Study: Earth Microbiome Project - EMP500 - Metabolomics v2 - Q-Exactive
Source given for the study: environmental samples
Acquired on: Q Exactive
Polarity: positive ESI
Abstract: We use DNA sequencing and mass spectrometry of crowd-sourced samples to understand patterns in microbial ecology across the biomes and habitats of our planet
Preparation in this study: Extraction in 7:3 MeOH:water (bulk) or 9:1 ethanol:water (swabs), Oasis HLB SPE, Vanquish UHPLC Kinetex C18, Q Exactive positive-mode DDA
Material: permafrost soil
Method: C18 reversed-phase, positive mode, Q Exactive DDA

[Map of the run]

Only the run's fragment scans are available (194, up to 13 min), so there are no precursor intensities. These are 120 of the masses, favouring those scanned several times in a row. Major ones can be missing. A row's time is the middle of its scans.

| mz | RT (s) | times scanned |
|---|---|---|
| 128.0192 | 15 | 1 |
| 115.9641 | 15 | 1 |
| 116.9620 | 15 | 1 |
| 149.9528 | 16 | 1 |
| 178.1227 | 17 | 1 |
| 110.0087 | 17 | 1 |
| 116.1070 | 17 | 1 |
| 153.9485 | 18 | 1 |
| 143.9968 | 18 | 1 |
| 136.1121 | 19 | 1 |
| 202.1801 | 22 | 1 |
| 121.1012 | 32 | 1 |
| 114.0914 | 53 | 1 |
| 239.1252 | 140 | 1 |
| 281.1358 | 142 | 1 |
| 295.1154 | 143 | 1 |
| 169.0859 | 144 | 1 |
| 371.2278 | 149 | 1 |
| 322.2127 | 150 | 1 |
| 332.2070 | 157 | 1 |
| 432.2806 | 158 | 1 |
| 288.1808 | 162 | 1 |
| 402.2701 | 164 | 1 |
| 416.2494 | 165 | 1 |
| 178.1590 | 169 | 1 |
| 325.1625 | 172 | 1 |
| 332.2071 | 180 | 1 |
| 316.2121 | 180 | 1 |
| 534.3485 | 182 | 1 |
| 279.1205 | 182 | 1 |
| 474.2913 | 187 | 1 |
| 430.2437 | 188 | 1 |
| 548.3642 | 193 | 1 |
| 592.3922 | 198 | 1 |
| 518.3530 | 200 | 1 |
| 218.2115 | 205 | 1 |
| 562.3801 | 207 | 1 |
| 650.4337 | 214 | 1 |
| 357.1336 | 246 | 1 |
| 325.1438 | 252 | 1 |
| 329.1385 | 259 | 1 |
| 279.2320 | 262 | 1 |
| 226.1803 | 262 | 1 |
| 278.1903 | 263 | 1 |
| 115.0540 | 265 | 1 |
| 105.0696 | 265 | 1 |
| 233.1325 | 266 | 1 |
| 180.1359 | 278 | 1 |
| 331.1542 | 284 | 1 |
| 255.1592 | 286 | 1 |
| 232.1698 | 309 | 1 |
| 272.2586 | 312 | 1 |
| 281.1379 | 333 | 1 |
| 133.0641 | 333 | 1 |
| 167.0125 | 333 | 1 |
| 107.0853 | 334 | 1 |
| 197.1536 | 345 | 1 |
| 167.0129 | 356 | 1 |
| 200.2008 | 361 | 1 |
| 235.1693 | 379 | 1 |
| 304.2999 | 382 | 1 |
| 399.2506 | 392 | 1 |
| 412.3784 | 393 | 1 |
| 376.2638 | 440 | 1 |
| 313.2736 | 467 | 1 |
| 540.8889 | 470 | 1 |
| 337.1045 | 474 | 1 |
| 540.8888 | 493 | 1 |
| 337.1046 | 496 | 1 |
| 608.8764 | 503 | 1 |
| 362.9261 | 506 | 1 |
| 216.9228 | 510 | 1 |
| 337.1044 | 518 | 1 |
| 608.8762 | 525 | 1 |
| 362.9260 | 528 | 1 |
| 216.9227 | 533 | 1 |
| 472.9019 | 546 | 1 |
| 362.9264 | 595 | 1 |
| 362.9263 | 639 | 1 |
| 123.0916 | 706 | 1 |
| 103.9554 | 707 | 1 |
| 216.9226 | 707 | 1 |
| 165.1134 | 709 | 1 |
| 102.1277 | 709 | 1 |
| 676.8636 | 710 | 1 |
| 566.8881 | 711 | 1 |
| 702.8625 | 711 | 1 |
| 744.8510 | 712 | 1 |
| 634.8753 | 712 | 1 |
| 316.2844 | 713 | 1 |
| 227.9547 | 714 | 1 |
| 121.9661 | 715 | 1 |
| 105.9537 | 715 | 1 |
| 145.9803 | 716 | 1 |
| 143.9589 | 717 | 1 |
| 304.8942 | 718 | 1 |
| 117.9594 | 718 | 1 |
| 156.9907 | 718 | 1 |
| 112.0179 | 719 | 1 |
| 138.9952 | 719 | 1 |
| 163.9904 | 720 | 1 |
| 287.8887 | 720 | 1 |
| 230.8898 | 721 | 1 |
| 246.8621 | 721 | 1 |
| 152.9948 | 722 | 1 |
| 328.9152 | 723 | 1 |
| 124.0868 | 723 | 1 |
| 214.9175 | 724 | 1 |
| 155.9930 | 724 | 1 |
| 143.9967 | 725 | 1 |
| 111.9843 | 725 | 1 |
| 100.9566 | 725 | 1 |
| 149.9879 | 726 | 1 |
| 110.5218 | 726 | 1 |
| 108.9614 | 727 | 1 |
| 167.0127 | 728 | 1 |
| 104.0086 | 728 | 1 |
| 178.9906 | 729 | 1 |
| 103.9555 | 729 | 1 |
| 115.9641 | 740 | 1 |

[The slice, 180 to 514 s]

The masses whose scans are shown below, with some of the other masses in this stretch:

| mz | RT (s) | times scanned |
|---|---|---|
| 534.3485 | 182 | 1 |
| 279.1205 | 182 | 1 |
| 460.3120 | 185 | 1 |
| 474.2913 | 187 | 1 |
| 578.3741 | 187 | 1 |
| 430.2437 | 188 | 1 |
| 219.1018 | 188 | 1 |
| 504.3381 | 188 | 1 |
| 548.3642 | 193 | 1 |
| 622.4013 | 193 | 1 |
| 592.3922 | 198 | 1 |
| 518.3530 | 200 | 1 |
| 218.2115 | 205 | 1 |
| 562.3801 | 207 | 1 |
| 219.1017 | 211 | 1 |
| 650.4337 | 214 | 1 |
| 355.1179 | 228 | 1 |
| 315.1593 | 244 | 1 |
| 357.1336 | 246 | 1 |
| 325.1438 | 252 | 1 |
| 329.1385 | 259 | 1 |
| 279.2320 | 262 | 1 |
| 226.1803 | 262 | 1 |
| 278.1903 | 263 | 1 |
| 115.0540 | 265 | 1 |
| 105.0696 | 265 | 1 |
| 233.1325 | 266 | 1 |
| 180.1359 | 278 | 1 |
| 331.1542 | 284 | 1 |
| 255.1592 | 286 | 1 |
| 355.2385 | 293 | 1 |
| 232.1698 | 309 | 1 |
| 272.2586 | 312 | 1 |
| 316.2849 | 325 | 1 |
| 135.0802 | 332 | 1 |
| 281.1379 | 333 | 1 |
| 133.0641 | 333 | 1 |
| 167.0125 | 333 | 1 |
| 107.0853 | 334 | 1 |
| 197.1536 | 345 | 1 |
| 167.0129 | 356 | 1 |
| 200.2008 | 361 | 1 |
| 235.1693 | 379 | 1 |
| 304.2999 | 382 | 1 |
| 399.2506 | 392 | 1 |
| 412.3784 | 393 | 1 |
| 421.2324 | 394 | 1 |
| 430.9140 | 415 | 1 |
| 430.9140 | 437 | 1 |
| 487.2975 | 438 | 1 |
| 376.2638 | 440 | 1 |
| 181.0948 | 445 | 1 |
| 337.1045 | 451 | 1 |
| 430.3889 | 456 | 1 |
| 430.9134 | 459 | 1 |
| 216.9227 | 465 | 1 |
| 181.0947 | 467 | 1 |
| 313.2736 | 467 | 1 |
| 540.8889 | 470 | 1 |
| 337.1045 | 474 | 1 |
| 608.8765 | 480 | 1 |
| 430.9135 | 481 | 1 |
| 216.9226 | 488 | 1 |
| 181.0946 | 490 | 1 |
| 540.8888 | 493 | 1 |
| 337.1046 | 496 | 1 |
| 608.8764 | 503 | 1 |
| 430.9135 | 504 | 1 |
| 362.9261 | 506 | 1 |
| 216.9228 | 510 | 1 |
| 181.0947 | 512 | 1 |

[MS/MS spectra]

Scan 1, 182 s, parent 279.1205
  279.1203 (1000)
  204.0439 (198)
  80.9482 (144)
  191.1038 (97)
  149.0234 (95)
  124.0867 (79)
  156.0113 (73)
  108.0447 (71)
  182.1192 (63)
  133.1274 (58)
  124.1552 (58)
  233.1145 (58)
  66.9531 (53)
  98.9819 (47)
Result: Ion formula probably C13H20NaO5+. This ion alone may not settle the call.

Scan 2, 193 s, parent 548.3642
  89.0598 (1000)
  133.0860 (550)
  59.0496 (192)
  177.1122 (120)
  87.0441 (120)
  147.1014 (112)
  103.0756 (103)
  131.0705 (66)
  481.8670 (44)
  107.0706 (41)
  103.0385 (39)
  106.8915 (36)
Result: C24H54NO12+; most likely C24H50O12 as [M+NH4]+. No structure assigned. (p = 0.92). Class: Organooxygen compounds.
Peaks: 177.1122 C8H17O4+; 147.1014 C7H15O3+; 133.0860 C6H13O3+; 131.0705 C6H11O3+; 107.0706 C4H11O3+; 103.0756 C5H11O2+; 89.0598 C4H9O2+; 87.0441 C4H7O2+; 59.0496 C3H7O+
Chance of each structure for C24H50O12 [M+NH4]+: 0.13 CCOCCOCCOCCOCCOCCOCCOCCOCCOCCOCCOCCO (in silico); 0.87 not listed

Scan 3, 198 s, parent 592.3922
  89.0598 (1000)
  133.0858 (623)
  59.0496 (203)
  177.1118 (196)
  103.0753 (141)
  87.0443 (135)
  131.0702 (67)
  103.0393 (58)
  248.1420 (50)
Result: C26H58NO13+; most likely C26H54O13 as [M+NH4]+. No structure assigned. (p = 0.80). Class: Organooxygen compounds.
Peaks: 177.1118 C8H17O4+; 133.0858 C6H13O3+; 131.0702 C6H11O3+; 103.0753 C5H11O2+; 103.0393 C4H7O3+; 89.0598 C4H9O2+; 87.0443 C4H7O2+; 59.0496 C3H7O+
Chance of each structure for C26H54O13 [M+NH4]+: 0.16 CCOCCOCCOCCOCCOCCOCCOCCOCCOCCOCCOCCOCCO; 0.09 OCCOCCOCCOCCOCCOCCCCOCCOCCOCCOCCOCCOCCO; 0.75 not listed

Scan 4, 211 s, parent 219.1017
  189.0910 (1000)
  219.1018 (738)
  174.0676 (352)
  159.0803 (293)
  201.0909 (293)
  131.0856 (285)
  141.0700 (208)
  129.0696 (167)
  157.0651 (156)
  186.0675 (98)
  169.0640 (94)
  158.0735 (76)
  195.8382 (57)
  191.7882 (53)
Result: Composition C13H15O3+; not identified further. (p = 1.00).
Peaks: 219.1018 C13H15O3+ precursor; 201.0909 C13H13O2+ (loss of H2O); 189.0910 C12H13O2+ (loss of CH2O); 174.0676 C11H10O2+•; 169.0640 C12H9O+; 159.0803 C11H11O+ (loss of C2H4O2); 157.0651 C11H9O+ (loss of C2H6O2); 141.0700 C11H9+ (loss of C2H6O3); 131.0856 C10H11+ (loss of C3H4O3); 129.0696 C10H9+ (loss of C3H6O3)

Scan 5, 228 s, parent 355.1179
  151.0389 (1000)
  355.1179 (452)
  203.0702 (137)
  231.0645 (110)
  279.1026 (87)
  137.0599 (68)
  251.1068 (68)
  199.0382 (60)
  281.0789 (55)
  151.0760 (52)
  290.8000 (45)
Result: Ion formula probably C20H19O6+. (p = 0.89).
Peaks: 355.1179 C20H19O6+ precursor; 279.1026 C18H15O3+ (loss of C2H4O3); 251.1068 C17H15O2+; 231.0645 C13H11O4+; 203.0702 C12H11O3+; 199.0382 C12H7O3+; 151.0760 C9H11O2+; 151.0389 C8H7O3+; 137.0599 C8H9O2+

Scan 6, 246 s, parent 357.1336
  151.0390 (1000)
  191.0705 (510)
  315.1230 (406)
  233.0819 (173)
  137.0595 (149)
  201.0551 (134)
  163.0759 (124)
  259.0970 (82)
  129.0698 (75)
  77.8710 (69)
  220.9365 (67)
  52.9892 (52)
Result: Composition C20H21O6+; not identified further. (p = 0.99).
Peaks: 315.1230 C18H19O5+ (loss of C2H2O); 259.0970 C15H15O4+ (loss of C5H6O2); 201.0551 C12H9O3+; 191.0705 C11H11O3+; 163.0759 C10H11O2+; 151.0390 C8H7O3+; 137.0595 C8H9O2+; 129.0698 C10H9+

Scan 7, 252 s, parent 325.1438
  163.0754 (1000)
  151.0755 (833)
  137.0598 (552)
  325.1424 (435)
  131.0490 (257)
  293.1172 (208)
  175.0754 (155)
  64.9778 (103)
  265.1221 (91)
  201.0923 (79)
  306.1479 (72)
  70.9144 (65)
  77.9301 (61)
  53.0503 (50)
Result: Composition C20H21O4+; not identified further. (p = 1.00).
Peaks: 325.1424 C20H21O4+ precursor; 293.1172 C19H17O3+ (loss of CH4O); 265.1221 C18H17O2+ (loss of C2H4O2); 175.0754 C11H11O2+; 163.0754 C10H11O2+; 151.0755 C9H11O2+; 137.0598 C8H9O2+; 131.0490 C9H7O+

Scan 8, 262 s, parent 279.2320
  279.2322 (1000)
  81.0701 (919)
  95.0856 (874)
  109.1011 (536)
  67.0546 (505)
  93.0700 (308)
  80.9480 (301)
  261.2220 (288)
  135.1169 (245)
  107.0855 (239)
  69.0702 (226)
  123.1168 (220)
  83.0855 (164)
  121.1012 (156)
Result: Composition C18H31O2+; not identified further. (p = 1.00). Class: Fatty Acyls.
Peaks: 279.2322 C18H31O2+ precursor; 261.2220 C18H29O+ (loss of H2O); 135.1169 C10H15+; 123.1168 C9H15+; 121.1012 C9H13+; 109.1011 C8H13+; 107.0855 C8H11+; 95.0856 C7H11+; 93.0700 C7H9+; 83.0855 C6H11+; 81.0701 C6H9+; 69.0702 C5H9+; 67.0546 C5H7+

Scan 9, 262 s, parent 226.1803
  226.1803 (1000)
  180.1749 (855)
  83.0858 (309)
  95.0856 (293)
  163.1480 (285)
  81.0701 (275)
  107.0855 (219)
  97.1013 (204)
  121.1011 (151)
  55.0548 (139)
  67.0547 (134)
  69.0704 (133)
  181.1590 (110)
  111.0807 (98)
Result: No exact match. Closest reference: FA 13:1;O2 ([M+H-H2O]+ 227.1642), shifted by -0.9840 (+HN -O). (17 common, 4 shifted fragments) Ion formula C13H24NO2+. Most simply O replaced by NH (such as acid to amide), position undetermined. Treat the relationship as a lead only.
Peaks: 226.1803 C13H24NO2+ precursor; 181.1590 C12H21O+ (loss of CH3NO); 180.1749 C12H22N+ (loss of CH2O2); 163.1480 C12H19+ (loss of CH5NO2); 121.1011 C9H13+; 111.0807 C7H11O+; 107.0855 C8H11+; 97.1013 C7H13+; 95.0856 C7H11+; 83.0858 C6H11+; 81.0701 C6H9+; 69.0704 C5H9+; 67.0547 C5H7+; 55.0548 C4H7+

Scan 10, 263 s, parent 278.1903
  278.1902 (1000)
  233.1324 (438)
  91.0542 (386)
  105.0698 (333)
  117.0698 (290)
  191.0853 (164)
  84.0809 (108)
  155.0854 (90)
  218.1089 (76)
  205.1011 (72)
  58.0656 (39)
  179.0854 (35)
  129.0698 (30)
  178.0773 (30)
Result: C20H23N, seen as [M+H]+. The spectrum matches Amitriptyline, CN(C)CCC=C1c2ccccc2CCc2ccccc21 (MSI level 2). (Benzenoids / Dibenzocycloheptenes).
Peaks: 278.1902 C20H24N+ precursor; 233.1324 C18H17+ (loss of C2H7N); 218.1089 C17H14+•; 205.1011 C16H13+ (piece *C=C1c2ccccc2CCc2ccccc21); 191.0853 C15H11+ (loss of C5H13N); 179.0854 C14H11+ (loss of C6H13N); 155.0854 C12H11+; 129.0698 C10H9+; 117.0698 C9H9+; 105.0698 C8H9+; 91.0542 C7H7+ benzyl/tropylium; 84.0809 C5H10N+; 58.0656 C3H8N+ dimethyliminium

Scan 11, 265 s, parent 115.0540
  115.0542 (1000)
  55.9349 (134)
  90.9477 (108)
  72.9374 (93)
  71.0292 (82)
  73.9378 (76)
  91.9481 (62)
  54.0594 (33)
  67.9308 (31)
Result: Likely inorganic or metal-containing ion. This scan alone may not settle the call. (p = 0.78)

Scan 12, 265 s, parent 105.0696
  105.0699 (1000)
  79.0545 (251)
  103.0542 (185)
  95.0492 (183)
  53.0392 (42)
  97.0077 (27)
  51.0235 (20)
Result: Composition C8H9+; not identified further.

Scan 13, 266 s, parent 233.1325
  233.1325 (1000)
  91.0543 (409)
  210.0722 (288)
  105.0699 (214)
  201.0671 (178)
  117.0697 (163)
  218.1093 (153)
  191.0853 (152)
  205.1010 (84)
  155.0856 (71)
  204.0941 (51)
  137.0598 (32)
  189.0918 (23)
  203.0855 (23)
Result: Composition C18H17+; not identified further. (p = 1.00).
Peaks: 233.1325 C18H17+ precursor; 218.1093 C17H14+•; 205.1010 C16H13+ (loss of C2H4); 204.0941 C16H12+•; 203.0855 C16H11+ (loss of C2H6); 191.0853 C15H11+ (loss of C3H6); 155.0856 C12H11+ (loss of C6H6); 117.0697 C9H9+; 105.0699 C8H9+; 91.0543 C7H7+
Chance of each structure: 0.11 C=CC=C1c2ccccc2CCc2ccccc21 as [M+H]+; 0.03 OCCC=C1c2ccccc2CCc2ccccc21 as [M+H-H2O]+; 0.86 not listed

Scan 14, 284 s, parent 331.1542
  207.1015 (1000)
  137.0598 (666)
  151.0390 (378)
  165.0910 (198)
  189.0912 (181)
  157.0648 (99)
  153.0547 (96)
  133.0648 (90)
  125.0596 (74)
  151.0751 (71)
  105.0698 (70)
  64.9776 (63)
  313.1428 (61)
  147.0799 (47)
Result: Composition C19H23O5+; not identified further. (p = 1.00).
Peaks: 313.1428 C19H21O4+ (loss of H2O); 207.1015 C12H15O3+; 189.0912 C12H13O2+; 165.0910 C10H13O2+; 157.0648 C11H9O+; 153.0547 C8H9O3+; 151.0751 C9H11O2+; 151.0390 C8H7O3+; 147.0799 C10H11O+; 137.0598 C8H9O2+; 133.0648 C9H9O+; 125.0596 C7H9O2+; 105.0698 C8H9+

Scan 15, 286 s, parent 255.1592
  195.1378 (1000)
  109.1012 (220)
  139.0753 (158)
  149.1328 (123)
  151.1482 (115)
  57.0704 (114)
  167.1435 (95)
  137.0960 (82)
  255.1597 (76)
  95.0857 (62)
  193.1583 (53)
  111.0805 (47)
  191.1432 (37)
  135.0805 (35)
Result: Composition C14H23O4+; not identified further. (p = 0.99).
Peaks: 255.1597 C14H23O4+ precursor; 195.1378 C12H19O2+ (loss of C2H4O2); 193.1583 C13H21O+ (loss of CH2O3); 167.1435 C11H19O+ (loss of C3H4O3); 151.1482 C11H19+; 149.1328 C11H17+; 139.0753 C8H11O2+; 137.0960 C9H13O+; 111.0805 C7H11O+; 109.1012 C8H13+; 95.0857 C7H11+; 57.0704 C4H9+

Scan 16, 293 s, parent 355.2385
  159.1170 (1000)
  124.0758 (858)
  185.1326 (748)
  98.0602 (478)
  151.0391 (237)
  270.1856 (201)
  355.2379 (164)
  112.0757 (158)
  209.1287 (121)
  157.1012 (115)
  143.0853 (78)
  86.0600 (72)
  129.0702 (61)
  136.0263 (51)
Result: Ion formula probably C22H31N2O2+. (p = 0.77).
Peaks: 355.2379 C22H31N2O2+ precursor; 270.1856 C18H24NO+ (loss of C4H7NO); 209.1287 C11H17N2O2+; 185.1326 C14H17+; 159.1170 C12H15+; 157.1012 C12H13+; 143.0853 C11H11+; 129.0702 C10H9+; 124.0758 C7H10NO+; 112.0757 C6H10NO+; 98.0602 C5H8NO+; 86.0600 C4H8NO+

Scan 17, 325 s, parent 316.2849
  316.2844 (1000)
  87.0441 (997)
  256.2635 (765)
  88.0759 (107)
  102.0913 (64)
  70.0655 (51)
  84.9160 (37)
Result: Tentatively 2-[dodecyl(2-hydroxyethyl)amino]ethyl acetate, CCCCCCCCCCCCN(CCO)CCOC(C)=O or a related isomer (C18H37NO3, [M+H]+). (p = 0.51).
Peaks: 316.2844 C18H38NO3+ precursor; 256.2635 C16H34NO+ (loss of C2H4O2); 102.0913 C5H12NO+; 88.0759 C4H10NO+; 87.0441 C4H7O2+; 70.0655 C4H8N+
Chance of each structure for C18H37NO3 [M+H]+: 0.35 2-[dodecyl(2-hydroxyethyl)amino]ethyl acetate, CCCCCCCCCCCCN(CCO)CCOC(C)=O; 0.65 not listed

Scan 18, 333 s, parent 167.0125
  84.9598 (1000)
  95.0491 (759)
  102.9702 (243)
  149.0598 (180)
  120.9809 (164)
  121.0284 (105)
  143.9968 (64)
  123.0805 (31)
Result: Likely inorganic or metal-containing ion. (p = 0.80)

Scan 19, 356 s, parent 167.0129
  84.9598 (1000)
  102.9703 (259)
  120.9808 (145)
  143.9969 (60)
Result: Likely inorganic or metal-containing ion. (p = 0.80)

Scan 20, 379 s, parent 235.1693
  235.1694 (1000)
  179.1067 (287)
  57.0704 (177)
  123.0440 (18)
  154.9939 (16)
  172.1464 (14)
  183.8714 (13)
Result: [M+H]+ of C15H22O2, probably 3,5-Ditert-butyl-4-hydroxybenzaldehyde, CC(C)(C)c1cc(C=O)cc(C(C)(C)C)c1O. (p = 0.88).
Peaks: 235.1694 C15H23O2+ precursor; 179.1067 C11H15O2+ (piece *c1cc(C=O)cc(C(C)(C)C)c1O); 123.0440 C7H7O2+; 57.0704 C4H9+ (piece *C(C)(C)C)
Chance of each structure for C15H22O2 [M+H]+: 0.88 3,5-Ditert-butyl-4-hydroxybenzaldehyde, CC(C)(C)c1cc(C=O)cc(C(C)(C)C)c1O; 0.06 3,5-Di-tert-butylsalicylaldehyde, CC(C)(C)c1cc(C=O)c(O)c(C(C)(C)C)c1; 0.06 not listed

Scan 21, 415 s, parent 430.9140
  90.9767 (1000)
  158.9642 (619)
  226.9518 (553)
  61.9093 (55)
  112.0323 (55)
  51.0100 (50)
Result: Likely salt cluster ion. (p = 0.84)

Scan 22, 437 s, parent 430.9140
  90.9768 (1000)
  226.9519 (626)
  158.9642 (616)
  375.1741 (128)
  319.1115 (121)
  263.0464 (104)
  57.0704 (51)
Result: Likely salt cluster ion. (p = 0.84)

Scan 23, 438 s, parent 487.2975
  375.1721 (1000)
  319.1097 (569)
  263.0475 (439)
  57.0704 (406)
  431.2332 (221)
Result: Tentatively CC(C)(C)c1cc2c(c(C(C)(C)C)c1)OP(=O)(O)Oc1c(cc(C(C)(C)C)cc1C(C)(C)C)C2 (C29H43O4P, [M+H]+). (p = 0.53). Class: Organic phosphoric acids and derivatives.
Peaks: 431.2332 C25H36O4P+ (loss of C4H8); 375.1721 C21H28O4P+; 319.1097 C17H20O4P+; 263.0475 C13H12O4P+; 57.0704 C4H9+
Chance of each structure for C29H43O4P [M+H]+: 0.53 CC(C)(C)c1cc2c(c(C(C)(C)C)c1)OP(=O)(O)Oc1c(cc(C(C)(C)C)cc1C(C)(C)C)C2; 0.04 CC(C)(C)c1ccc2c(C(C)(C)C)c1Cc1c(C(C)(C)C)ccc(c1C(C)(C)C)OP(=O)(O)O2; 0.04 COP1(=O)Oc2c(cc(C(C)(C)C)cc2C(C)(C)C)-c2cc(C(C)(C)C)cc(C(C)(C)C)c2O1; 0.04 CC(C)(C)c1cc2c(c(C(C)(C)C)c1)Cc1c(cc(C(C)(C)C)cc1C(C)(C)C)OP(=O)(O)O2; 0.35 not listed

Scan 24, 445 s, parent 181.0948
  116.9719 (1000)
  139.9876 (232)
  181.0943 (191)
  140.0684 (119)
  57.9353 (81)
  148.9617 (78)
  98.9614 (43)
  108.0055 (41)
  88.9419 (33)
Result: Ion formula probably C7H14N2NaO2+. Some main peaks are unassigned, so the spectrum may be mixed.

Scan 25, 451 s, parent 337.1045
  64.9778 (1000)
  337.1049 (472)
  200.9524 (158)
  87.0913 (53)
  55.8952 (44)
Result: Ion formula probably C18H18NaO5+. This scan alone may not settle the call. Some main peaks are unassigned, so the spectrum may be mixed.

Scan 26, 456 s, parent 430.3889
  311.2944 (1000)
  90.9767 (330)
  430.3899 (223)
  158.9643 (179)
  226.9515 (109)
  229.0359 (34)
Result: Tentatively bis(2-hydroxyethyl)-methyl-(2-octadecanoyloxyethyl)azanium, CCCCCCCCCCCCCCCCCC(=O)OCC[N+](C)(CCO)CCO or a related isomer (C25H52NO4, [M]+). This scan alone may not settle the call. (p = 0.56).
Peaks: 430.3899 C25H52NO4+ precursor; 311.2944 C20H39O2+

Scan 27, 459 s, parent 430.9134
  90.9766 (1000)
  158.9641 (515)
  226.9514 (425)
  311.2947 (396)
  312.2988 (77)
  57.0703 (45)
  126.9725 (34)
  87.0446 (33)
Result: Likely salt cluster ion. (p = 0.84)

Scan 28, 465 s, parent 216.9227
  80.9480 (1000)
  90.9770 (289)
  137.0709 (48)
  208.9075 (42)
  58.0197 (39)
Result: Likely inorganic or metal-containing ion. (p = 0.65)

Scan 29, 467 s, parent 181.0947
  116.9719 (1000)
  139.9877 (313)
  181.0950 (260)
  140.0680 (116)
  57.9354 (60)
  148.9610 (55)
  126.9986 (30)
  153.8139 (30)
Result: Ion formula probably C7H14N2NaO2+. Some main peaks are unassigned, so the spectrum may be mixed.

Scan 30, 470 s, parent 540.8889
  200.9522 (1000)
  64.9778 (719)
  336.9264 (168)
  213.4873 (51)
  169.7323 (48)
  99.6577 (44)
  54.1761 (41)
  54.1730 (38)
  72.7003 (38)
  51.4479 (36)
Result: Likely inorganic or metal-containing ion. (p = 0.80)

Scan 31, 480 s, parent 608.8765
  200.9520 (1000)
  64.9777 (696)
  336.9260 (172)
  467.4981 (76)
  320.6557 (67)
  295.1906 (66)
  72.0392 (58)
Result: Likely inorganic or metal-containing ion. (p = 0.80)

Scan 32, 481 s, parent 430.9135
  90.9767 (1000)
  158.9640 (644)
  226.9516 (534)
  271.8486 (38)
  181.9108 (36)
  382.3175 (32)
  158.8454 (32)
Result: Likely salt cluster ion. (p = 0.84)

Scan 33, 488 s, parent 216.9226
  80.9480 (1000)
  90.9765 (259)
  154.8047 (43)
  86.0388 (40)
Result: Likely inorganic or metal-containing ion. (p = 0.65)

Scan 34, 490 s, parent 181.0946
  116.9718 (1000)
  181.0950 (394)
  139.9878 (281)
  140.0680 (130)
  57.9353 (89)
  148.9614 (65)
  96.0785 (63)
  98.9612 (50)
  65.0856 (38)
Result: Ion formula probably C7H14N2NaO2+. Some main peaks are unassigned, so the spectrum may be mixed.

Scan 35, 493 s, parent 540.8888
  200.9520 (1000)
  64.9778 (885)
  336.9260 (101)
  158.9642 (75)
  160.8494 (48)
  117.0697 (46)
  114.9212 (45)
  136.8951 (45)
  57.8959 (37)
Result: Likely inorganic or metal-containing ion. (p = 0.80)

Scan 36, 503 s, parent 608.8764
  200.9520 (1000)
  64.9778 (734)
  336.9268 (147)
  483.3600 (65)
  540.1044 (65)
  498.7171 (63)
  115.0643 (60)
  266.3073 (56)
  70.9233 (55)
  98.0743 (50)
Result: Likely inorganic or metal-containing ion. (p = 0.80)

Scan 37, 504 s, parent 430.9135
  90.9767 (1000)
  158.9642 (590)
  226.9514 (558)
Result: Likely salt cluster ion. (p = 0.84)

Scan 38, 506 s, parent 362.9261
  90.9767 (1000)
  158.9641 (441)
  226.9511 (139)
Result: Likely salt cluster ion. (p = 0.94)

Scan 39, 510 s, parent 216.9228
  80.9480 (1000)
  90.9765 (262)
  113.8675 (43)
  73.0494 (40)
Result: Likely inorganic or metal-containing ion. (p = 0.65)

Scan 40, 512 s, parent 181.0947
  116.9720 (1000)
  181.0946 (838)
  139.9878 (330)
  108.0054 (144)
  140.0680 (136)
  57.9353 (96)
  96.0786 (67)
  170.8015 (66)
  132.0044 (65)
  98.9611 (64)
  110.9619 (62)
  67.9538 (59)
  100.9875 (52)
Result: Ion formula probably C7H14N2NaO2+. Some main peaks are unassigned, so the spectrum may be mixed.

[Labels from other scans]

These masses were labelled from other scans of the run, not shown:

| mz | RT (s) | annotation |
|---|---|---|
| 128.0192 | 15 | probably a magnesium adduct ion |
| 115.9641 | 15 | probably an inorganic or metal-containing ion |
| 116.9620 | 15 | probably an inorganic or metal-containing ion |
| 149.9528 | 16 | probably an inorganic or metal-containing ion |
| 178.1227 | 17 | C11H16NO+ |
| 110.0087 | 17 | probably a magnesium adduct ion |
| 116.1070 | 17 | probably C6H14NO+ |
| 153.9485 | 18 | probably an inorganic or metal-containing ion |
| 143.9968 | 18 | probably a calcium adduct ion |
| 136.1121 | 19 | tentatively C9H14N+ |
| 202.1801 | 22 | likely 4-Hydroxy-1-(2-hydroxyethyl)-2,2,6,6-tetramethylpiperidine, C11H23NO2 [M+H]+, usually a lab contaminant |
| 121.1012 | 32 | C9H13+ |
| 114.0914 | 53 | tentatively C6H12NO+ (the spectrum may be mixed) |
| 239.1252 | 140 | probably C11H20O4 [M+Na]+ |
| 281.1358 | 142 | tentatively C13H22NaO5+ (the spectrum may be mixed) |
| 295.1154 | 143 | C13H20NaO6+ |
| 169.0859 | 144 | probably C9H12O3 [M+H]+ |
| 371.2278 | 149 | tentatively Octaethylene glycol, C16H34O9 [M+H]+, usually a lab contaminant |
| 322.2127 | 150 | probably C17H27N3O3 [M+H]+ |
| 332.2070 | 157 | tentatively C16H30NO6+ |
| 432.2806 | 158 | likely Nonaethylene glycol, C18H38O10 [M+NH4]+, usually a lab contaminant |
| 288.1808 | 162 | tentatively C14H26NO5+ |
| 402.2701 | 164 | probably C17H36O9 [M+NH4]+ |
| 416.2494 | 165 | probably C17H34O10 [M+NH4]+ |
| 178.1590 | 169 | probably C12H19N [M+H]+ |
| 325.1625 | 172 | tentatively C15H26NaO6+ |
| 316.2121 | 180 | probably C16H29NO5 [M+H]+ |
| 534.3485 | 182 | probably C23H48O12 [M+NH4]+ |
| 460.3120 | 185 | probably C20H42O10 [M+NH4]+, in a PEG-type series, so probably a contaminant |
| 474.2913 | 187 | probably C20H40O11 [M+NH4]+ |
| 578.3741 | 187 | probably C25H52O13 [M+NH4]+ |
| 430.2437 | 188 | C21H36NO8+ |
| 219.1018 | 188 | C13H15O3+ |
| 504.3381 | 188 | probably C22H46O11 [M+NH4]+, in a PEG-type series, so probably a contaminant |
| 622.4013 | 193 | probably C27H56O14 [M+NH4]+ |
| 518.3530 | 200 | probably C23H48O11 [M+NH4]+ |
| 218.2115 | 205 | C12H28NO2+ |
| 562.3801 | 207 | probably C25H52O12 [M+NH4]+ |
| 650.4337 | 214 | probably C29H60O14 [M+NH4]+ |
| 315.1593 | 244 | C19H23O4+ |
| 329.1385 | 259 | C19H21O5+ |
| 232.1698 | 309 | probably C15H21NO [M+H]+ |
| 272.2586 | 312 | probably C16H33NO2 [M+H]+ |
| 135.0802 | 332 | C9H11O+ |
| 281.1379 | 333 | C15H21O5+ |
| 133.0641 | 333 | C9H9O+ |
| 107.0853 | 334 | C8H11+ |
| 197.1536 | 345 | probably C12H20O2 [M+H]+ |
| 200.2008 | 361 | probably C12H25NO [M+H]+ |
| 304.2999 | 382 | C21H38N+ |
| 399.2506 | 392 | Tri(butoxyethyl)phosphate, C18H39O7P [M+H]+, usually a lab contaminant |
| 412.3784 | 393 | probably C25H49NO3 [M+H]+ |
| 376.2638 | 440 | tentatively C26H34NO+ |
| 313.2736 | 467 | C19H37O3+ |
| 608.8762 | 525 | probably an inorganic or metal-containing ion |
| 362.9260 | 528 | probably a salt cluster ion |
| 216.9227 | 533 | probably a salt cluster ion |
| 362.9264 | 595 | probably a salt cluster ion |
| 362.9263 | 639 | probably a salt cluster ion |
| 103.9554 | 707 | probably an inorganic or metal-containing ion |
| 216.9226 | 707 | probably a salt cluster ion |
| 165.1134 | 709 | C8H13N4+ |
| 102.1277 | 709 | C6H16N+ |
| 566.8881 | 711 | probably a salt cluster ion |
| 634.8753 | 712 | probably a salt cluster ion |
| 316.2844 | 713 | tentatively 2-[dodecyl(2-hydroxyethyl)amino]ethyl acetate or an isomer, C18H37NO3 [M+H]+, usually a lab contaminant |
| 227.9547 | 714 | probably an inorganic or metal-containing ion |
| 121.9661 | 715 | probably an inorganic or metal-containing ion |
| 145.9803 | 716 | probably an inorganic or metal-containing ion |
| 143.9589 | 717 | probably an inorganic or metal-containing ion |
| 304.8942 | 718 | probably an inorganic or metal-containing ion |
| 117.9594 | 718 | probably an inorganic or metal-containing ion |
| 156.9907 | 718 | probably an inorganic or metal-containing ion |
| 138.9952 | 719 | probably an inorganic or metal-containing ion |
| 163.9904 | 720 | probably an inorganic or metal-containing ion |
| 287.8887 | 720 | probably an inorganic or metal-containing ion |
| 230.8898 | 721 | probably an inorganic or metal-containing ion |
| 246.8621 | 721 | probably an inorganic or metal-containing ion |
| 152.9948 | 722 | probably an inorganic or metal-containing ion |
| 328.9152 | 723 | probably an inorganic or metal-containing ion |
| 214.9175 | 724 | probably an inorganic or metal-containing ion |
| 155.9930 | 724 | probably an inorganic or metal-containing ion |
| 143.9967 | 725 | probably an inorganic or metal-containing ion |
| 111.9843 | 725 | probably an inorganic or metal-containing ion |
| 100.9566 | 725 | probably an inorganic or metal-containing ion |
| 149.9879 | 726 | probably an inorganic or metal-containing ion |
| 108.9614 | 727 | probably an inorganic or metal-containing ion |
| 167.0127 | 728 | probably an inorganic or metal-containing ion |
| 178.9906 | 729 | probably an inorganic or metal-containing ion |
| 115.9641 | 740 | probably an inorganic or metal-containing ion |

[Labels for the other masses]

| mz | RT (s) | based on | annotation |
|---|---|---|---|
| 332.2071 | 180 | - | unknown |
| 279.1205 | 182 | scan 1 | tentatively C13H20NaO5+ |
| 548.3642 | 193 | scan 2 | probably C24H50O12 [M+NH4]+, in a PEG-type series, so probably a contaminant |
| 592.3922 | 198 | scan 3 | probably C26H54O13 [M+NH4]+, in a PEG-type series, so probably a contaminant |
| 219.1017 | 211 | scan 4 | C13H15O3+ |
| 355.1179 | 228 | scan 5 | tentatively C20H19O6+ |
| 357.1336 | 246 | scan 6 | C20H21O6+ |
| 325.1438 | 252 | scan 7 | C20H21O4+ |
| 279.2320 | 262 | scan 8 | C18H31O2+ |
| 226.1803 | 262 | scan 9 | C13H24NO2+ |
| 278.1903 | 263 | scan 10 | putatively Amitriptyline, C20H23N [M+H]+ |
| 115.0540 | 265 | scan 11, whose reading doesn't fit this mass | unknown |
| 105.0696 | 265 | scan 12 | probably C8H9+ |
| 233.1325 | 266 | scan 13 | C18H17+ |
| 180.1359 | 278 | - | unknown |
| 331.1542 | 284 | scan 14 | C19H23O5+ |
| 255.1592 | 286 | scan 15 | C14H23O4+ |
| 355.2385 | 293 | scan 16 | tentatively C22H31N2O2+ |
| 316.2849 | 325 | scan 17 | tentatively 2-[dodecyl(2-hydroxyethyl)amino]ethyl acetate or an isomer, C18H37NO3 [M+H]+, usually a lab contaminant |
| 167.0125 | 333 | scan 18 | probably an inorganic or metal-containing ion |
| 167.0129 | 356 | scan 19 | probably an inorganic or metal-containing ion |
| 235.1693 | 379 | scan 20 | likely 3,5-Ditert-butyl-4-hydroxybenzaldehyde, C15H22O2 [M+H]+, usually a lab contaminant |
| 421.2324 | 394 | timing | probably [M+Na]+ of the molecule that gives 399.2506 (Tri(butoxyethyl)phosphate), usually a lab contaminant |
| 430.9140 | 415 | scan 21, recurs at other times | probably a salt cluster ion (perhaps background, or a peak's tail) |
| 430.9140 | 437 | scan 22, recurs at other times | probably a salt cluster ion (perhaps background, or a peak's tail) |
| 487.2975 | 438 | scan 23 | tentatively CC(C)(C)c1cc2c(c(C(C)(C)C)c1)OP(=O)(O)Oc1c(cc(C(C)(C)C)cc1C(C)(C)C)C2, C29H43O4P [M+H]+, usually a lab contaminant |
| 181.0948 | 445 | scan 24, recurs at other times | tentatively C7H14N2NaO2+ (the spectrum may be mixed) (perhaps background, or a peak's tail) |
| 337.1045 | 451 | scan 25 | tentatively C18H18NaO5+ (the spectrum may be mixed) |
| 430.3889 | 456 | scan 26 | tentatively bis(2-hydroxyethyl)-methyl-(2-octadecanoyloxyethyl)azanium or an isomer, C25H52NO4 [M]+, usually a lab contaminant |
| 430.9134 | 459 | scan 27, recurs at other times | probably a salt cluster ion (perhaps background, or a peak's tail) |
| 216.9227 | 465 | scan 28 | probably an inorganic or metal-containing ion |
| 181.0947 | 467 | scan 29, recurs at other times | tentatively C7H14N2NaO2+ (the spectrum may be mixed) (perhaps background, or a peak's tail) |
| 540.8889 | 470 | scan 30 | probably an inorganic or metal-containing ion |
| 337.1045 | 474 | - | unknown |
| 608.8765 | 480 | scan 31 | probably an inorganic or metal-containing ion |
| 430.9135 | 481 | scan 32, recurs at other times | probably a salt cluster ion (perhaps background, or a peak's tail) |
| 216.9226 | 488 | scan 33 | probably an inorganic or metal-containing ion |
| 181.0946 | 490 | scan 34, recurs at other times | tentatively C7H14N2NaO2+ (the spectrum may be mixed) (perhaps background, or a peak's tail) |
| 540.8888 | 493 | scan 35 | probably an inorganic or metal-containing ion |
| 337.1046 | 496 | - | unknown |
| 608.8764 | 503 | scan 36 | probably an inorganic or metal-containing ion |
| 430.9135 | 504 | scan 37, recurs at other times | probably a salt cluster ion (perhaps background, or a peak's tail) |
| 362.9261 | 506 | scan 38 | probably a salt cluster ion |
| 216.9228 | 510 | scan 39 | probably an inorganic or metal-containing ion |
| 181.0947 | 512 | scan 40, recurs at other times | tentatively C7H14N2NaO2+ (the spectrum may be mixed) (perhaps background, or a peak's tail) |
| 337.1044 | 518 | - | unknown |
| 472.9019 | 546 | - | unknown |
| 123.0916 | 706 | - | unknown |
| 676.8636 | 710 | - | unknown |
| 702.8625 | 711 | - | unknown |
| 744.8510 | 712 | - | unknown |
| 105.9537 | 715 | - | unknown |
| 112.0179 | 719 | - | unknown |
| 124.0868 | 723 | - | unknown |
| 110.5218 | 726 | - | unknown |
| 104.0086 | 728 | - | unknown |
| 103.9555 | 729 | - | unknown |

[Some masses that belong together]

- At 392 s, 2 masses probably come from one molecule, Tri(butoxyethyl)phosphate (C18H39O7P), usually a lab contaminant: 399.2506 [M+H]+ and 421.2324 [M+Na]+.